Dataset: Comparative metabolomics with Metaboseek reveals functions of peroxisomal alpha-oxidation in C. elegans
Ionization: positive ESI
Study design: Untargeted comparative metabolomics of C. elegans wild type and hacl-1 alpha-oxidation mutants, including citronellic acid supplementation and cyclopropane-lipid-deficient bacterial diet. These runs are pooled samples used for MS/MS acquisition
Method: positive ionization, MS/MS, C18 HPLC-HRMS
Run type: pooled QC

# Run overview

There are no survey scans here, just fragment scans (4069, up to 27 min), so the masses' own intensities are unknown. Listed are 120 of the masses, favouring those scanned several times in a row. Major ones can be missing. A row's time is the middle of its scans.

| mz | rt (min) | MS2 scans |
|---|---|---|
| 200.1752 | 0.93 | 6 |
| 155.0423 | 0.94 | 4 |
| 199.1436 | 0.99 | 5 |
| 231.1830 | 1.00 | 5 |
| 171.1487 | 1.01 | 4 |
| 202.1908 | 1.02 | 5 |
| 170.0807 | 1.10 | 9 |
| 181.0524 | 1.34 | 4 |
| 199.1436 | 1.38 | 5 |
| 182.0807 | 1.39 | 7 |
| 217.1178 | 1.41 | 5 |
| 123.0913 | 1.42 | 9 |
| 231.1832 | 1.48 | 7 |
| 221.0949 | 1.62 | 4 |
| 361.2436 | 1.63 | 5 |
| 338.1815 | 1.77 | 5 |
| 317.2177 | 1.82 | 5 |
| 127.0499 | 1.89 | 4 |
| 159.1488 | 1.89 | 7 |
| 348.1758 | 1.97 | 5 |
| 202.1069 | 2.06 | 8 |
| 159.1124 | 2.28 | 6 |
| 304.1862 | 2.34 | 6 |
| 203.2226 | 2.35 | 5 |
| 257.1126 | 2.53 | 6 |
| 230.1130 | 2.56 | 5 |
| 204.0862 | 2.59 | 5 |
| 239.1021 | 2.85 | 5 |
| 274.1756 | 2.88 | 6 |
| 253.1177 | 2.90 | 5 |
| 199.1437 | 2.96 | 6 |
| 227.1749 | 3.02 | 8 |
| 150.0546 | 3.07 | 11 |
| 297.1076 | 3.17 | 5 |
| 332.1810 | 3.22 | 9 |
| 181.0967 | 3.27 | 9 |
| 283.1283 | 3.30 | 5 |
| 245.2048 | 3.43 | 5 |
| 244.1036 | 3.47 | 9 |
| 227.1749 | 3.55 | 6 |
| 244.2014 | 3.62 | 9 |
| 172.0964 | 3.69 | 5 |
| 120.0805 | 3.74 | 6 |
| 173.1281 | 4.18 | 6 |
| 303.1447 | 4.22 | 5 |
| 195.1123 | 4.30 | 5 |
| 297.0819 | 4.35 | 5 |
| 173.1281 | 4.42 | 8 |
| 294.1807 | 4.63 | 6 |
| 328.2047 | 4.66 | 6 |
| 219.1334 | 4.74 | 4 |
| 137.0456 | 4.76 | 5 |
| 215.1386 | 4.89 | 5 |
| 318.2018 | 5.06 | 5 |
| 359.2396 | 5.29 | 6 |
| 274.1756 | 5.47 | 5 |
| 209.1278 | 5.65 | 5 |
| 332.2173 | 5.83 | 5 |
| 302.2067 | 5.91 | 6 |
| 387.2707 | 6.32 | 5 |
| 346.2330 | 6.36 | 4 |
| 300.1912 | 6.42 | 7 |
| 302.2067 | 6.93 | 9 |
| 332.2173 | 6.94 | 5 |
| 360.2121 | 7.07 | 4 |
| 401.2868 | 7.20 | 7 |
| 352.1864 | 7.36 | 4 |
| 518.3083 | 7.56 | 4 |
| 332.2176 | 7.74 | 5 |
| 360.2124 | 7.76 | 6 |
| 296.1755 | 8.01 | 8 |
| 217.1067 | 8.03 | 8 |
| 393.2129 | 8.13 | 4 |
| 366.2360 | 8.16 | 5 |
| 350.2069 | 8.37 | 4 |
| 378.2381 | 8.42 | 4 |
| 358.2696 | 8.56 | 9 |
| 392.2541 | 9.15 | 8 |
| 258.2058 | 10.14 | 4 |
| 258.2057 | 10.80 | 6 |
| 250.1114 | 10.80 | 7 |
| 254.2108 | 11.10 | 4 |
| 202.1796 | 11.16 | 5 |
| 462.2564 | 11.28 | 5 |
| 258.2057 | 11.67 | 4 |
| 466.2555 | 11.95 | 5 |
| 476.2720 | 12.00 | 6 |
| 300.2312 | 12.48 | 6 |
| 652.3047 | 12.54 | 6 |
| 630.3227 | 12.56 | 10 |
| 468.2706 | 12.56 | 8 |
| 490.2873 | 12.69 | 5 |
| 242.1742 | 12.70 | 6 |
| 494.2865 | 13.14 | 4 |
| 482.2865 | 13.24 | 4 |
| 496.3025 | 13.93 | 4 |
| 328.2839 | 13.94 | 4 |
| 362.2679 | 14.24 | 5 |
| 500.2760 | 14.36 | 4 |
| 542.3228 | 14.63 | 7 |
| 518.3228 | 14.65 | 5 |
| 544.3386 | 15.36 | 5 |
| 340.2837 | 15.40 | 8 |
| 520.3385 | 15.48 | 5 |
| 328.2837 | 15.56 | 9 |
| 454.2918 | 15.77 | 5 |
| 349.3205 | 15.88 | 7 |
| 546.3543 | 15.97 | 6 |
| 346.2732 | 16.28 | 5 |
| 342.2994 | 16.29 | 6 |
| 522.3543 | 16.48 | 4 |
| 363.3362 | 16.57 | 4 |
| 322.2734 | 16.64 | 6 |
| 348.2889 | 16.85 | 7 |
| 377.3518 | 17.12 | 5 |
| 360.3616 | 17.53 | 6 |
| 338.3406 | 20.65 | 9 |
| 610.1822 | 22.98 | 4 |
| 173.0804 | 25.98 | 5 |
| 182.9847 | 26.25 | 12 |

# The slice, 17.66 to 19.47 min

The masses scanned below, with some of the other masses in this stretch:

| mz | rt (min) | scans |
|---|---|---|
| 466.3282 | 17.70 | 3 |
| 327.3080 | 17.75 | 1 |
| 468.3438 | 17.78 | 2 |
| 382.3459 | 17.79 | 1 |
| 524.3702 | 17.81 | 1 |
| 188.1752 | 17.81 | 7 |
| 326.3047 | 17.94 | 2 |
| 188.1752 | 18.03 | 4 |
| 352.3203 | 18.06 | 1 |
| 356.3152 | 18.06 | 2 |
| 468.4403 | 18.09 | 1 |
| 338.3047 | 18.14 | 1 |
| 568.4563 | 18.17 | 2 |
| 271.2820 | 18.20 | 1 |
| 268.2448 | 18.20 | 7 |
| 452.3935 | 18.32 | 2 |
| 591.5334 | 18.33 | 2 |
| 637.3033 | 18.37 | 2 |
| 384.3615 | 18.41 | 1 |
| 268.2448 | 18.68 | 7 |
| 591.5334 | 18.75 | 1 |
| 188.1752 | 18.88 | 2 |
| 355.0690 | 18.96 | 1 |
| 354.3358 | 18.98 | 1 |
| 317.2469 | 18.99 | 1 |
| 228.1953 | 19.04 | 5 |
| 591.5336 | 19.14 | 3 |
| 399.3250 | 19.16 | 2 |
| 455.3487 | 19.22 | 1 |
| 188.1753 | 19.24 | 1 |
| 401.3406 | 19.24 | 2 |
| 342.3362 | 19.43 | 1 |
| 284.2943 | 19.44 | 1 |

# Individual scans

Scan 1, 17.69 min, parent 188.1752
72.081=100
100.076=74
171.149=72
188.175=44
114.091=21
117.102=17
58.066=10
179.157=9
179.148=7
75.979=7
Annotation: [M+H]+ of C9H21N3O; probably N8-Acetylspermidine, CC(=O)NCCCCNCCCN or a near isomer. (p = 0.71).
Peak assignments:
- 58.066: C3H8N+
- 72.081: C4H10N+
- 100.076: C5H10NO+
- 114.091: C6H12NO+
- 117.102: C5H13N2O+
- 171.149: C9H19N2O+
- 188.175: C9H22N3O+ precursor

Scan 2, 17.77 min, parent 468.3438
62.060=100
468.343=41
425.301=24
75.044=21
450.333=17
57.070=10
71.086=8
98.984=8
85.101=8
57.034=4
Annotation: Tentatively the lipid LPE O-18:0 (C23H50NO6P, [M+H]+). (p = 0.67).
Peak assignments:
- 57.034: C3H5O+
- 57.070: C4H9+
- 62.060: C2H8NO+
- 71.086: C5H11+
- 75.044: C3H7O2+
- 85.101: C6H13+
- 98.984: H4O4P+
- 425.301: C21H46O6P+
- 450.333: C23H49NO5P+
- 468.343: C23H51NO6P+ precursor

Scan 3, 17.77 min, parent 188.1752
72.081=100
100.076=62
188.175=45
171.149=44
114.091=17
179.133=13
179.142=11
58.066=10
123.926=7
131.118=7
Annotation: N1-Acetylspermidine, C9H21N3O, [M+H]+, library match (level 2). SMILES CC(=O)NCCCNCCCCN. Belongs to Organic acids and derivatives / Carboximidic acids and derivatives.
Peak assignments:
- 58.066: C3H8N+
- 72.081: C4H10N+ (*CCCCN)
- 100.076: C5H10NO+ (*CCCNC(C)=O)
- 114.091: C6H12NO+
- 131.118: C6H15N2O+ (*CNCCCNC(C)=O)
- 171.149: C9H19N2O+
- 188.175: C9H22N3O+ precursor

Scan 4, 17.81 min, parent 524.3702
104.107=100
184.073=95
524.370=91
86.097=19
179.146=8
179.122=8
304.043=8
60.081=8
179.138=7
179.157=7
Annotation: Level 3: LPC 18:0 | C26H54NO7P | [M+H]+.
Peak assignments:
- 60.081: C3H10N+
- 86.097: C5H12N+
- 104.107: C5H14NO+
- 184.073: C5H15NO4P+
- 524.370: C26H55NO7P+ precursor

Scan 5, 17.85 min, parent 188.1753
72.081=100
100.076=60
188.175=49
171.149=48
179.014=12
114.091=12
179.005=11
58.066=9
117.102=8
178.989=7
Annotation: [M+H]+ of C9H21N3O; best candidate, uncertain: N1-Acetylspermidine, CC(=O)NCCCNCCCCN. (p = 0.66). Class: Carboximidic acids and derivatives. A better scan would help confirm this.
Peak assignments:
- 58.066: C3H8N+
- 72.081: C4H10N+
- 100.076: C5H10NO+
- 114.091: C6H12NO+
- 117.102: C5H13N2O+
- 171.149: C9H19N2O+
- 188.175: C9H22N3O+ precursor
Ranked candidates for C9H21N3O [M+H]+:
- N1-Acetylspermidine, CC(=O)NCCCNCCCCN (0.66)
- other (0.34)

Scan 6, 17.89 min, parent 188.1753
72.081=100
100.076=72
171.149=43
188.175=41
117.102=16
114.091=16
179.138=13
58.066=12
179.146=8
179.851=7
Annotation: C9H21N3O, seen as [M+H]+. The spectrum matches N1-Acetylspermidine, CC(=O)NCCCNCCCCN (MSI level 2). Compound class: Carboximidic acids and derivatives.
Peak assignments:
- 58.066: C3H8N+
- 72.081: C4H10N+ (*CCCCN)
- 100.076: C5H10NO+ (*CCCNC(C)=O)
- 114.091: C6H12NO+
- 117.102: C5H13N2O+ (*NCCCNC(C)=O)
- 171.149: C9H19N2O+
- 188.175: C9H22N3O+ precursor

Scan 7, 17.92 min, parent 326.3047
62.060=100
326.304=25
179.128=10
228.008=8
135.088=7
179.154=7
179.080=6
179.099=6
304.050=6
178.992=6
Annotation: Fragments are those of a N-acylethanolamine. Mass fits NAE 18:1, C20H39NO2, as [M+H]+.
Peak assignments:
- 62.060: C2H8NO+
- 326.304: C20H40NO2+ precursor

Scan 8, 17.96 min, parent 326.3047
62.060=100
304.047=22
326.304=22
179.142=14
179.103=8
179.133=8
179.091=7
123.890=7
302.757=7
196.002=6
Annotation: N-acylethanolamine; NAE 18:1; C20H39NO2; [M+H]+.
Peak assignments:
- 62.060: C2H8NO+
- 179.142: C12H19O+
- 326.304: C20H40NO2+ precursor

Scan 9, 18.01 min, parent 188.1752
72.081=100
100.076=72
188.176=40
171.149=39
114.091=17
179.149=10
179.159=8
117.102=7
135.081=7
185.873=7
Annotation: [M+H]+ of C9H21N3O. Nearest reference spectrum N1-Acetylspermidine, CC(=O)NCCCNCCCCN; the fit is partial, so an isomer is as likely. Belongs to Carboximidic acids and derivatives.
Peak assignments:
- 72.081: C4H10N+
- 100.076: C5H10NO+
- 114.091: C6H12NO+
- 117.102: C5H13N2O+
- 171.149: C9H19N2O+
- 188.176: C9H22N3O+ precursor

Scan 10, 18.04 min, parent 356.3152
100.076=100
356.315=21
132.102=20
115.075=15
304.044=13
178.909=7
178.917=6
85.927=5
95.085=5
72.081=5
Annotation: Likely formula C21H41NO3 ([M+H]+, ion C21H42NO3+). (p = 0.92).
Peak assignments:
- 72.081: C4H10N+
- 95.085: C7H11+
- 100.076: C5H10NO+
- 115.075: C6H11O2+
- 132.102: C6H14NO2+
- 356.315: C21H42NO3+ precursor

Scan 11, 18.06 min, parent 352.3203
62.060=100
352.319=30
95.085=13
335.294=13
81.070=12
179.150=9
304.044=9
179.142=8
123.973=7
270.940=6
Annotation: Level 3: NAE 20:2 | C22H41NO2 | [M+H]+.
Peak assignments:
- 62.060: C2H8NO+
- 81.070: C6H9+
- 95.085: C7H11+
- 179.142: C12H19O+
- 335.294: C22H39O2+
- 352.319: C22H42NO2+ precursor

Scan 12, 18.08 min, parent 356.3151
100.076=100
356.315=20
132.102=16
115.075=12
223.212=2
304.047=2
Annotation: Likely formula C21H41NO3 ([M+H]+, ion C21H42NO3+). (p = 0.97). Class: Carboxylic acids and derivatives.
Peak assignments:
- 100.076: C5H10NO+
- 115.075: C6H11O2+
- 132.102: C6H14NO2+
- 356.315: C21H42NO3+ precursor

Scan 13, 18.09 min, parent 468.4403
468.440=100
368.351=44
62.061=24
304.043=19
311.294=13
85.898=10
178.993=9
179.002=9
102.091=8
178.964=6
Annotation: Ion formula probably C29H58NO3+. (p = 0.80).
Peak assignments:
- 62.061: C2H8NO+
- 102.091: C5H12NO+
- 311.294: C20H39O2+
- 368.351: C23H46NO2+
- 468.440: C29H58NO3+ precursor
Ranked candidates for C29H57NO3 [M+H]+:
- CCCCCCCCCCCCCCCCCC(=O)OCCN1C(C)(C)CC(O)CC1(C)C (0.13)
- other (0.87)

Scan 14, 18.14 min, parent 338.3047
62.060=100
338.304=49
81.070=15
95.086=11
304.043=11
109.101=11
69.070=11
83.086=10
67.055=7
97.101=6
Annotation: Fragments are those of a N-acylethanolamine. Mass fits NAE 19:2, C21H39NO2, as [M+H]+.
Peak assignments:
- 62.060: C2H8NO+
- 67.055: C5H7+
- 69.070: C5H9+
- 81.070: C6H9+
- 83.086: C6H11+
- 95.086: C7H11+
- 97.101: C7H13+
- 109.101: C8H13+
- 338.304: C21H40NO2+ precursor

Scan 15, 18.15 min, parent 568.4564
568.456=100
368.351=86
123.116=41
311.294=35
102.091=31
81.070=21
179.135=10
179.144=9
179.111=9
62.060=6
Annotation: Likely formula C33H61NO6 ([M+H]+, ion C33H62NO6+). (p = 0.94). Class: Fatty Acyls.
Peak assignments:
- 62.060: C2H8NO+
- 81.070: C6H9+
- 102.091: C5H12NO+
- 123.116: C9H15+
- 311.294: C20H39O2+
- 368.351: C23H46NO2+
- 568.456: C33H62NO6+ precursor
Ranked candidates for C33H61NO6 [M+H]+:
- CCCCCCCCCCCCCCCCCC(=O)OCCN1C(C)(C)CC(OC(=O)CCC(=O)O)CC1(C)C (in silico) (0.22)
- other (0.78)

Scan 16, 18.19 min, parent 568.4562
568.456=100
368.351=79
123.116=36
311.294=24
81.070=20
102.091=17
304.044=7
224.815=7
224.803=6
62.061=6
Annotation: Likely formula C33H61NO6 ([M+H]+, ion C33H62NO6+). (p = 0.93). Class: Fatty Acyls.
Peak assignments:
- 62.061: C2H8NO+
- 81.070: C6H9+
- 102.091: C5H12NO+
- 123.116: C9H15+
- 311.294: C20H39O2+
- 368.351: C23H46NO2+
- 568.456: C33H62NO6+ precursor
Ranked candidates for C33H61NO6 [M+H]+:
- CCCCCCCCCCCCCCCCCC(=O)OCCN1C(C)(C)CC(OC(=O)CCC(=O)O)CC1(C)C (in silico) (0.22)
- other (0.78)

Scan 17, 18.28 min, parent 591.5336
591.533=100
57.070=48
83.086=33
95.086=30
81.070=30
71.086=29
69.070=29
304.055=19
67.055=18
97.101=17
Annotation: Likely formula C38H72O5 ([M+H-H2O]+, ion C38H71O4+). (p = 0.90). Class: Glycerolipids.
Peak assignments:
- 57.070: C4H9+
- 67.055: C5H7+
- 69.070: C5H9+
- 71.086: C5H11+
- 81.070: C6H9+
- 83.086: C6H11+
- 95.086: C7H11+
- 97.101: C7H13+
- 591.533: C38H71O4+ precursor

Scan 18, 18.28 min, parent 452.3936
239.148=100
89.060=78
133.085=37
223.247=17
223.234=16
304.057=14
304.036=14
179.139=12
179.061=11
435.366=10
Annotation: Ion formula probably C24H54NO6+. The call may need more than this one scan. (p = 0.71).
Peak assignments:
- 239.148: C10H23O6+
Ranked candidates for C24H50O6 [M+NH4]+:
- CCCCCCCCCCCCCCOCCOCCOCCOCCOCCO (0.34)
- other (0.66)

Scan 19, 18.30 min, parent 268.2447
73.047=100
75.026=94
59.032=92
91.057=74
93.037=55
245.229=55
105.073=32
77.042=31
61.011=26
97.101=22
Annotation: No annotation.

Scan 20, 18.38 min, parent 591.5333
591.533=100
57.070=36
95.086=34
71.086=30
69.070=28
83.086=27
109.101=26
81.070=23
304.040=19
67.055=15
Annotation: Likely formula C38H72O5 ([M+H-H2O]+, ion C38H71O4+). (p = 0.88). Class: Glycerolipids.
Peak assignments:
- 57.070: C4H9+
- 67.055: C5H7+
- 69.070: C5H9+
- 71.086: C5H11+
- 81.070: C6H9+
- 83.086: C6H11+
- 95.086: C7H11+
- 109.101: C8H13+
- 591.533: C38H71O4+ precursor

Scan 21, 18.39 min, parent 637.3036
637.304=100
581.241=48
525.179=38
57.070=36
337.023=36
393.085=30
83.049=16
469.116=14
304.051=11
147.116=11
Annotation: [M+H]+ of C33H50O8P2; best candidate, uncertain: CC(C)(C)c1ccc(OP2(=O)OCC3(CO2)COP(=O)(Oc2ccc(C(C)(C)C)cc2C(C)(C)C)OC3)c(C(C)(C)C)c1. (p = 0.63).
Peak assignments:
- 57.070: C4H9+
- 83.049: C5H7O+
- 147.116: C11H15+
- 337.023: C11H15O8P2+
- 393.085: C15H23O8P2+
- 469.116: C21H27O8P2+
- 525.179: C25H35O8P2+
- 581.241: C29H43O8P2+
- 637.304: C33H51O8P2+ precursor
Ranked candidates for C33H50O8P2 [M+H]+:
- CC(C)(C)c1ccc(OP2(=O)OCC3(CO2)COP(=O)(Oc2ccc(C(C)(C)C)cc2C(C)(C)C)OC3)c(C(C)(C)C)c1 (0.63)
- other (0.37)

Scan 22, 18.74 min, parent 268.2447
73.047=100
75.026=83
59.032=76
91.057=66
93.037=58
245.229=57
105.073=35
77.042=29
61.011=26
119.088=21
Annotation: Unknown.

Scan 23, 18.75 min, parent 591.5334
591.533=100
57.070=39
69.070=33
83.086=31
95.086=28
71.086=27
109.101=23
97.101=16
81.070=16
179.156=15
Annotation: Ion formula probably C38H71O4+. (p = 0.83). Class: Glycerolipids.
Peak assignments:
- 57.070: C4H9+
- 69.070: C5H9+
- 71.086: C5H11+
- 81.070: C6H9+
- 83.086: C6H11+
- 95.086: C7H11+
- 97.101: C7H13+
- 109.101: C8H13+
- 591.533: C38H71O4+ precursor

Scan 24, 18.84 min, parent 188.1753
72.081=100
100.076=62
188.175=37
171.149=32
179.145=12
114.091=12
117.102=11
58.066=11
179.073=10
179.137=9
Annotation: Tentatively N1-Acetylspermidine, CC(=O)NCCCNCCCCN or a related isomer (C9H21N3O, [M+H]+). (p = 0.67). Class: Carboximidic acids and derivatives.
Peak assignments:
- 58.066: C3H8N+
- 72.081: C4H10N+
- 100.076: C5H10NO+
- 114.091: C6H12NO+
- 117.102: C5H13N2O+
- 171.149: C9H19N2O+
- 188.175: C9H22N3O+ precursor
Ranked candidates for C9H21N3O [M+H]+:
- N1-Acetylspermidine, CC(=O)NCCCNCCCCN (0.34)
- other (0.66)

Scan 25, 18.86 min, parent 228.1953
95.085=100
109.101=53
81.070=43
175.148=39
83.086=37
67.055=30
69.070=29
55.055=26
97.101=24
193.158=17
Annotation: Composition C13H26NO2+; not identified further. (p = 1.00). Class: Fatty Acyls.
Peak assignments:
- 55.055: C4H7+
- 67.055: C5H7+
- 69.070: C5H9+
- 81.070: C6H9+
- 83.086: C6H11+
- 95.085: C7H11+
- 97.101: C7H13+
- 109.101: C8H13+
- 175.148: C13H19+
- 193.158: C13H21O+

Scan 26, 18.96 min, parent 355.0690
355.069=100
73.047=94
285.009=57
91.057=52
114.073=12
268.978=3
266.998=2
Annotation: Likely siloxane background ion. (p = 0.95)

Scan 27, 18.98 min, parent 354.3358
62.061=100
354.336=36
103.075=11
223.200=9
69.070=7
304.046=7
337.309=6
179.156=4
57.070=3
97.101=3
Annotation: Level 3: NAE 20:1 | C22H43NO2 | [M+H]+.
Peak assignments:
- 62.061: C2H8NO+
- 69.070: C5H9+
- 103.075: C5H11O2+
- 337.309: C22H41O2+
- 354.336: C22H44NO2+ precursor

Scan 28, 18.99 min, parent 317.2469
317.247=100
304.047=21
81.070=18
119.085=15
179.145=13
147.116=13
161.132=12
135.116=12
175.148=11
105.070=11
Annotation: Composition C21H33O2+; not identified further. (p = 0.99).
Peak assignments:
- 81.070: C6H9+
- 105.070: C8H9+
- 119.085: C9H11+
- 135.116: C10H15+
- 147.116: C11H15+
- 161.132: C12H17+
- 175.148: C13H19+
- 317.247: C21H33O2+ precursor
Ranked candidates for C21H32O2 [M+H]+:
- 5beta-pregnan-3,20-dione, CC(=O)C1CCC2C3CCC4CC(=O)CCC4(C)C3CCC12C (0.25)
- C=C1CCC2C(C)(C=CC=CC)CCCC2(C)C1CC(=O)OC (0.09)
- Methyl pimarate, C=CC1(C)C=C2CCC3C(C)(C(=O)OC)CCCC3(C)C2CC1 (0.06)
- 3beta-hydroxypregn-4-ene-20-one, CC(=O)C1CCC2C3CCC4=CC(O)CCC4(C)C3CCC12C (0.05)
- C=CC(=C)CCC1C(=C)CCC2C(C)(C(=O)OC)CCCC12C (0.03)
- other (0.52)

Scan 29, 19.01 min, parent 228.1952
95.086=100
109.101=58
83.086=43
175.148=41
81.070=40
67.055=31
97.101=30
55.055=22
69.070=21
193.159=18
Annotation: Composition C13H26NO2+; not identified further. (p = 1.00). Class: Fatty Acyls.
Peak assignments:
- 55.055: C4H7+
- 67.055: C5H7+
- 69.070: C5H9+
- 81.070: C6H9+
- 83.086: C6H11+
- 95.086: C7H11+
- 97.101: C7H13+
- 109.101: C8H13+
- 175.148: C13H19+
- 193.159: C13H21O+

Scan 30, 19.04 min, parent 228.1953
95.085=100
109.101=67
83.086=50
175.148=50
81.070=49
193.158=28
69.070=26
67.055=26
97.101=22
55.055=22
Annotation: Composition C13H26NO2+; not identified further. (p = 1.00). Class: Fatty Acyls.
Peak assignments:
- 55.055: C4H7+
- 67.055: C5H7+
- 69.070: C5H9+
- 81.070: C6H9+
- 83.086: C6H11+
- 95.085: C7H11+
- 97.101: C7H13+
- 109.101: C8H13+
- 175.148: C13H19+
- 193.158: C13H21O+

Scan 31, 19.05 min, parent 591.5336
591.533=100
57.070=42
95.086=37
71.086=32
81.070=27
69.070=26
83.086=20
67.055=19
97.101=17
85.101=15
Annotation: Likely formula C38H72O5 ([M+H-H2O]+, ion C38H71O4+). (p = 0.91). Class: Glycerolipids.
Peak assignments:
- 57.070: C4H9+
- 67.055: C5H7+
- 69.070: C5H9+
- 71.086: C5H11+
- 81.070: C6H9+
- 83.086: C6H11+
- 85.101: C6H13+
- 95.086: C7H11+
- 97.101: C7H13+
- 591.533: C38H71O4+ precursor

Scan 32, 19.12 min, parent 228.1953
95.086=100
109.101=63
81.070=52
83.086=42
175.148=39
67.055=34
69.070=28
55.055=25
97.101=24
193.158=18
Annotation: Composition C13H26NO2+; not identified further. (p = 1.00).
Peak assignments:
- 55.055: C4H7+
- 67.055: C5H7+
- 69.070: C5H9+
- 81.070: C6H9+
- 83.086: C6H11+
- 95.086: C7H11+
- 97.101: C7H13+
- 109.101: C8H13+
- 175.148: C13H19+
- 193.158: C13H21O+

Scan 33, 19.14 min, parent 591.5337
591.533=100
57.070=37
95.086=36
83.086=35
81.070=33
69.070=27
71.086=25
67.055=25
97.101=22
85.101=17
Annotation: Likely formula C38H72O5 ([M+H-H2O]+, ion C38H71O4+). (p = 0.89). Class: Glycerolipids.
Peak assignments:
- 57.070: C4H9+
- 67.055: C5H7+
- 69.070: C5H9+
- 71.086: C5H11+
- 81.070: C6H9+
- 83.086: C6H11+
- 85.101: C6H13+
- 95.086: C7H11+
- 97.101: C7H13+
- 591.533: C38H71O4+ precursor

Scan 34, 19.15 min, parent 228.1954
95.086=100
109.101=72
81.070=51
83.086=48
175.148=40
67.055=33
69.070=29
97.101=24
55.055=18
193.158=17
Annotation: Composition C13H26NO2+; not identified further. (p = 1.00).
Peak assignments:
- 55.055: C4H7+
- 67.055: C5H7+
- 69.070: C5H9+
- 81.070: C6H9+
- 83.086: C6H11+
- 95.086: C7H11+
- 97.101: C7H13+
- 109.101: C8H13+
- 175.148: C13H19+
- 193.158: C13H21O+

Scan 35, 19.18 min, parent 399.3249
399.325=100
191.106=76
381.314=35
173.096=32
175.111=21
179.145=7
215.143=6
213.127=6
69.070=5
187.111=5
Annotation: Composition C27H43O2+; not identified further. (p = 1.00). Class: Steroids and steroid derivatives.
Peak assignments:
- 69.070: C5H9+
- 173.096: C12H13O+
- 175.111: C12H15O+
- 187.111: C13H15O+
- 191.106: C12H15O2+
- 213.127: C15H17O+
- 215.143: C15H19O+
- 381.314: C27H41O+
- 399.325: C27H43O2+ precursor

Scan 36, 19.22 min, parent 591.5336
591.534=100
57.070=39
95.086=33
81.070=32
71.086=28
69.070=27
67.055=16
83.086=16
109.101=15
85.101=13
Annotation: Likely formula C38H72O5 ([M+H-H2O]+, ion C38H71O4+). (p = 0.92). Class: Glycerolipids.
Peak assignments:
- 57.070: C4H9+
- 67.055: C5H7+
- 69.070: C5H9+
- 71.086: C5H11+
- 81.070: C6H9+
- 83.086: C6H11+
- 85.101: C6H13+
- 95.086: C7H11+
- 109.101: C8H13+
- 591.534: C38H71O4+ precursor

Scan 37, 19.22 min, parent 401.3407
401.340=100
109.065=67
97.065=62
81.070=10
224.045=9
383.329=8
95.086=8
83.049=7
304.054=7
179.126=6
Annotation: Likely formula C27H44O2 ([M+H]+, ion C27H45O2+). (p = 0.95). Class: Steroids and steroid derivatives.
Peak assignments:
- 81.070: C6H9+
- 83.049: C5H7O+
- 95.086: C7H11+
- 97.065: C6H9O+
- 109.065: C7H9O+
- 383.329: C27H43O+
- 401.340: C27H45O2+ precursor
Ranked candidates for C27H44O2 [M+H]+:
- CC(C)CC(O)CC(C)C1CCC2C3CCC4=CC(=O)CCC4(C)C3CCC12C (0.18)
- 3-oxocholest-4-en-26-ol, CC(CO)CCCC(C)C1CCC2C3CCC4=CC(=O)CCC4(C)C3CCC12C (0.16)
- 25-Hydroxycholest-4-en-3-one, CC(CCCC(C)(C)O)C1CCC2C3CCC4=CC(=O)CCC4(C)C3CCC12C (0.07)
- CC(C)CCC(O)C(C)C1CCC2C3CCC4=CC(=O)CCC4(C)C3CCC12C (0.05)
- CC(C)C(O)CCC(C)C1CCC2C3CCC4=CC(=O)CCC4(C)C3CCC12C (in silico) (0.03)
- other (0.51)

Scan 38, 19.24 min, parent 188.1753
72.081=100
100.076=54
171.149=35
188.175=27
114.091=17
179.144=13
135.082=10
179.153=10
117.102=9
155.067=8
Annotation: Ion formula probably C9H22N3O+. The call may need more than this one scan. (p = 0.82).
Peak assignments:
- 72.081: C4H10N+
- 100.076: C5H10NO+
- 114.091: C6H12NO+
- 117.102: C5H13N2O+
- 171.149: C9H19N2O+
- 188.175: C9H22N3O+ precursor
Ranked candidates for C9H21N3O [M+H]+:
- N1-Acetylspermidine, CC(=O)NCCCNCCCCN (0.51)
- other (0.49)

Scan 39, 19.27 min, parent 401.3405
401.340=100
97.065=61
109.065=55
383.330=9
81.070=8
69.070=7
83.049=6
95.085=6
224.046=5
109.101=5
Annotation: Composition C27H45O2+; not identified further. (p = 1.00). Class: Steroids and steroid derivatives.
Peak assignments:
- 69.070: C5H9+
- 81.070: C6H9+
- 83.049: C5H7O+
- 95.085: C7H11+
- 97.065: C6H9O+
- 109.065: C7H9O+
- 109.101: C8H13+
- 383.330: C27H43O+
- 401.340: C27H45O2+ precursor

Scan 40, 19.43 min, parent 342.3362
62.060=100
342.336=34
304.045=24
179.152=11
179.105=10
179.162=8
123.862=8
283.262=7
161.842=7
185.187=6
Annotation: Fragments are those of a N-acylethanolamine. Mass fits NAE 19:0, C21H43NO2, as [M+H]+. Branching and the place of the chain on the backbone are not determined.
Peak assignments:
- 62.060: C2H8NO+
- 283.262: C18H35O2+
- 342.336: C21H44NO2+ precursor

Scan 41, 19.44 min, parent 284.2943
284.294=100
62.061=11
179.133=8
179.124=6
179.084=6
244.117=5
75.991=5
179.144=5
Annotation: Likely formula C18H37NO ([M+H]+, ion C18H38NO+).

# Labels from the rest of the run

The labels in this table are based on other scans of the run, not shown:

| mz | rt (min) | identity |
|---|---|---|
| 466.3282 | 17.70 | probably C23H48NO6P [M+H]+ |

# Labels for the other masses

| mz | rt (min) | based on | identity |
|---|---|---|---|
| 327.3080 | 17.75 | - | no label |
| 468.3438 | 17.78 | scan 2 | tentatively LPE O-18:0, C23H50NO6P [M+H]+ |
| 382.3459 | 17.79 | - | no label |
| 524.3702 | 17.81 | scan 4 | LPC 18:0, C26H54NO7P [M+H]+ |
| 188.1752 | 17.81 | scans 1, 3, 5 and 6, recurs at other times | likely N8-Acetylspermidine or an isomer, C9H21N3O [M+H]+ (perhaps background, or a peak's tail) |
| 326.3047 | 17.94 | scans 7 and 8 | NAE 18:1, C20H39NO2 [M+H]+ |
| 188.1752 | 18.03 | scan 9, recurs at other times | tentatively N1-Acetylspermidine or an isomer, C9H21N3O [M+H]+ (perhaps background, or a peak's tail) |
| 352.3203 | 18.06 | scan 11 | NAE 20:2, C22H41NO2 [M+H]+ |
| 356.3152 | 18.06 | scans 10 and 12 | probably C21H41NO3 [M+H]+ |
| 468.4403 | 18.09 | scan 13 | tentatively C29H58NO3+ |
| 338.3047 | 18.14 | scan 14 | NAE 19:2, C21H39NO2 [M+H]+ |
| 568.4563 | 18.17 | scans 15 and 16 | probably C33H61NO6 [M+H]+ |
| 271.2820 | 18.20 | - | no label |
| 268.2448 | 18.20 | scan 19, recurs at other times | no label (perhaps background, or a peak's tail) |
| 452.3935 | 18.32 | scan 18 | tentatively C24H54NO6+ |
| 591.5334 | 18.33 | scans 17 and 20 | probably C38H72O5 [M+H-H2O]+ |
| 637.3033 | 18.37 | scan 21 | tentatively CC(C)(C)c1ccc(OP2(=O)OCC3(CO2)COP(=O)(Oc2ccc(C(C)(C)C)cc2C(C)(C)C)OC3)c(C(C)(C)C)c1, C33H50O8P2 [M+H]+, usually a lab contaminant |
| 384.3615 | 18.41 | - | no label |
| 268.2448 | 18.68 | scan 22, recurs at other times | no label (perhaps background, or a peak's tail) |
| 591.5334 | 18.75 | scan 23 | tentatively C38H71O4+ |
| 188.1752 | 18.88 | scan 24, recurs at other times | tentatively N1-Acetylspermidine or an isomer, C9H21N3O [M+H]+ (perhaps background, or a peak's tail) |
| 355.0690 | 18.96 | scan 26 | probably a siloxane background ion |
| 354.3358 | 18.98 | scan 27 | NAE 20:1, C22H43NO2 [M+H]+ |
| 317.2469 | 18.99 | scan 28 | C21H33O2+ |
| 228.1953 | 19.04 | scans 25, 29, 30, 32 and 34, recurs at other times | C13H26NO2+ (perhaps background, or a peak's tail) |
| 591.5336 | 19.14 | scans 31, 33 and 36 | probably C38H72O5 [M+H-H2O]+ |
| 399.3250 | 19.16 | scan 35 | C27H43O2+ |
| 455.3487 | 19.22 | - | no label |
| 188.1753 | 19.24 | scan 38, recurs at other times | tentatively C9H22N3O+ (perhaps background, or a peak's tail) |
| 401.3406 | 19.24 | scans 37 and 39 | probably C27H44O2 [M+H]+ |
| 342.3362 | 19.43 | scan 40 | NAE 19:0, C21H43NO2 [M+H]+ |
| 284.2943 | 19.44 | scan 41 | probably C18H37NO [M+H]+ |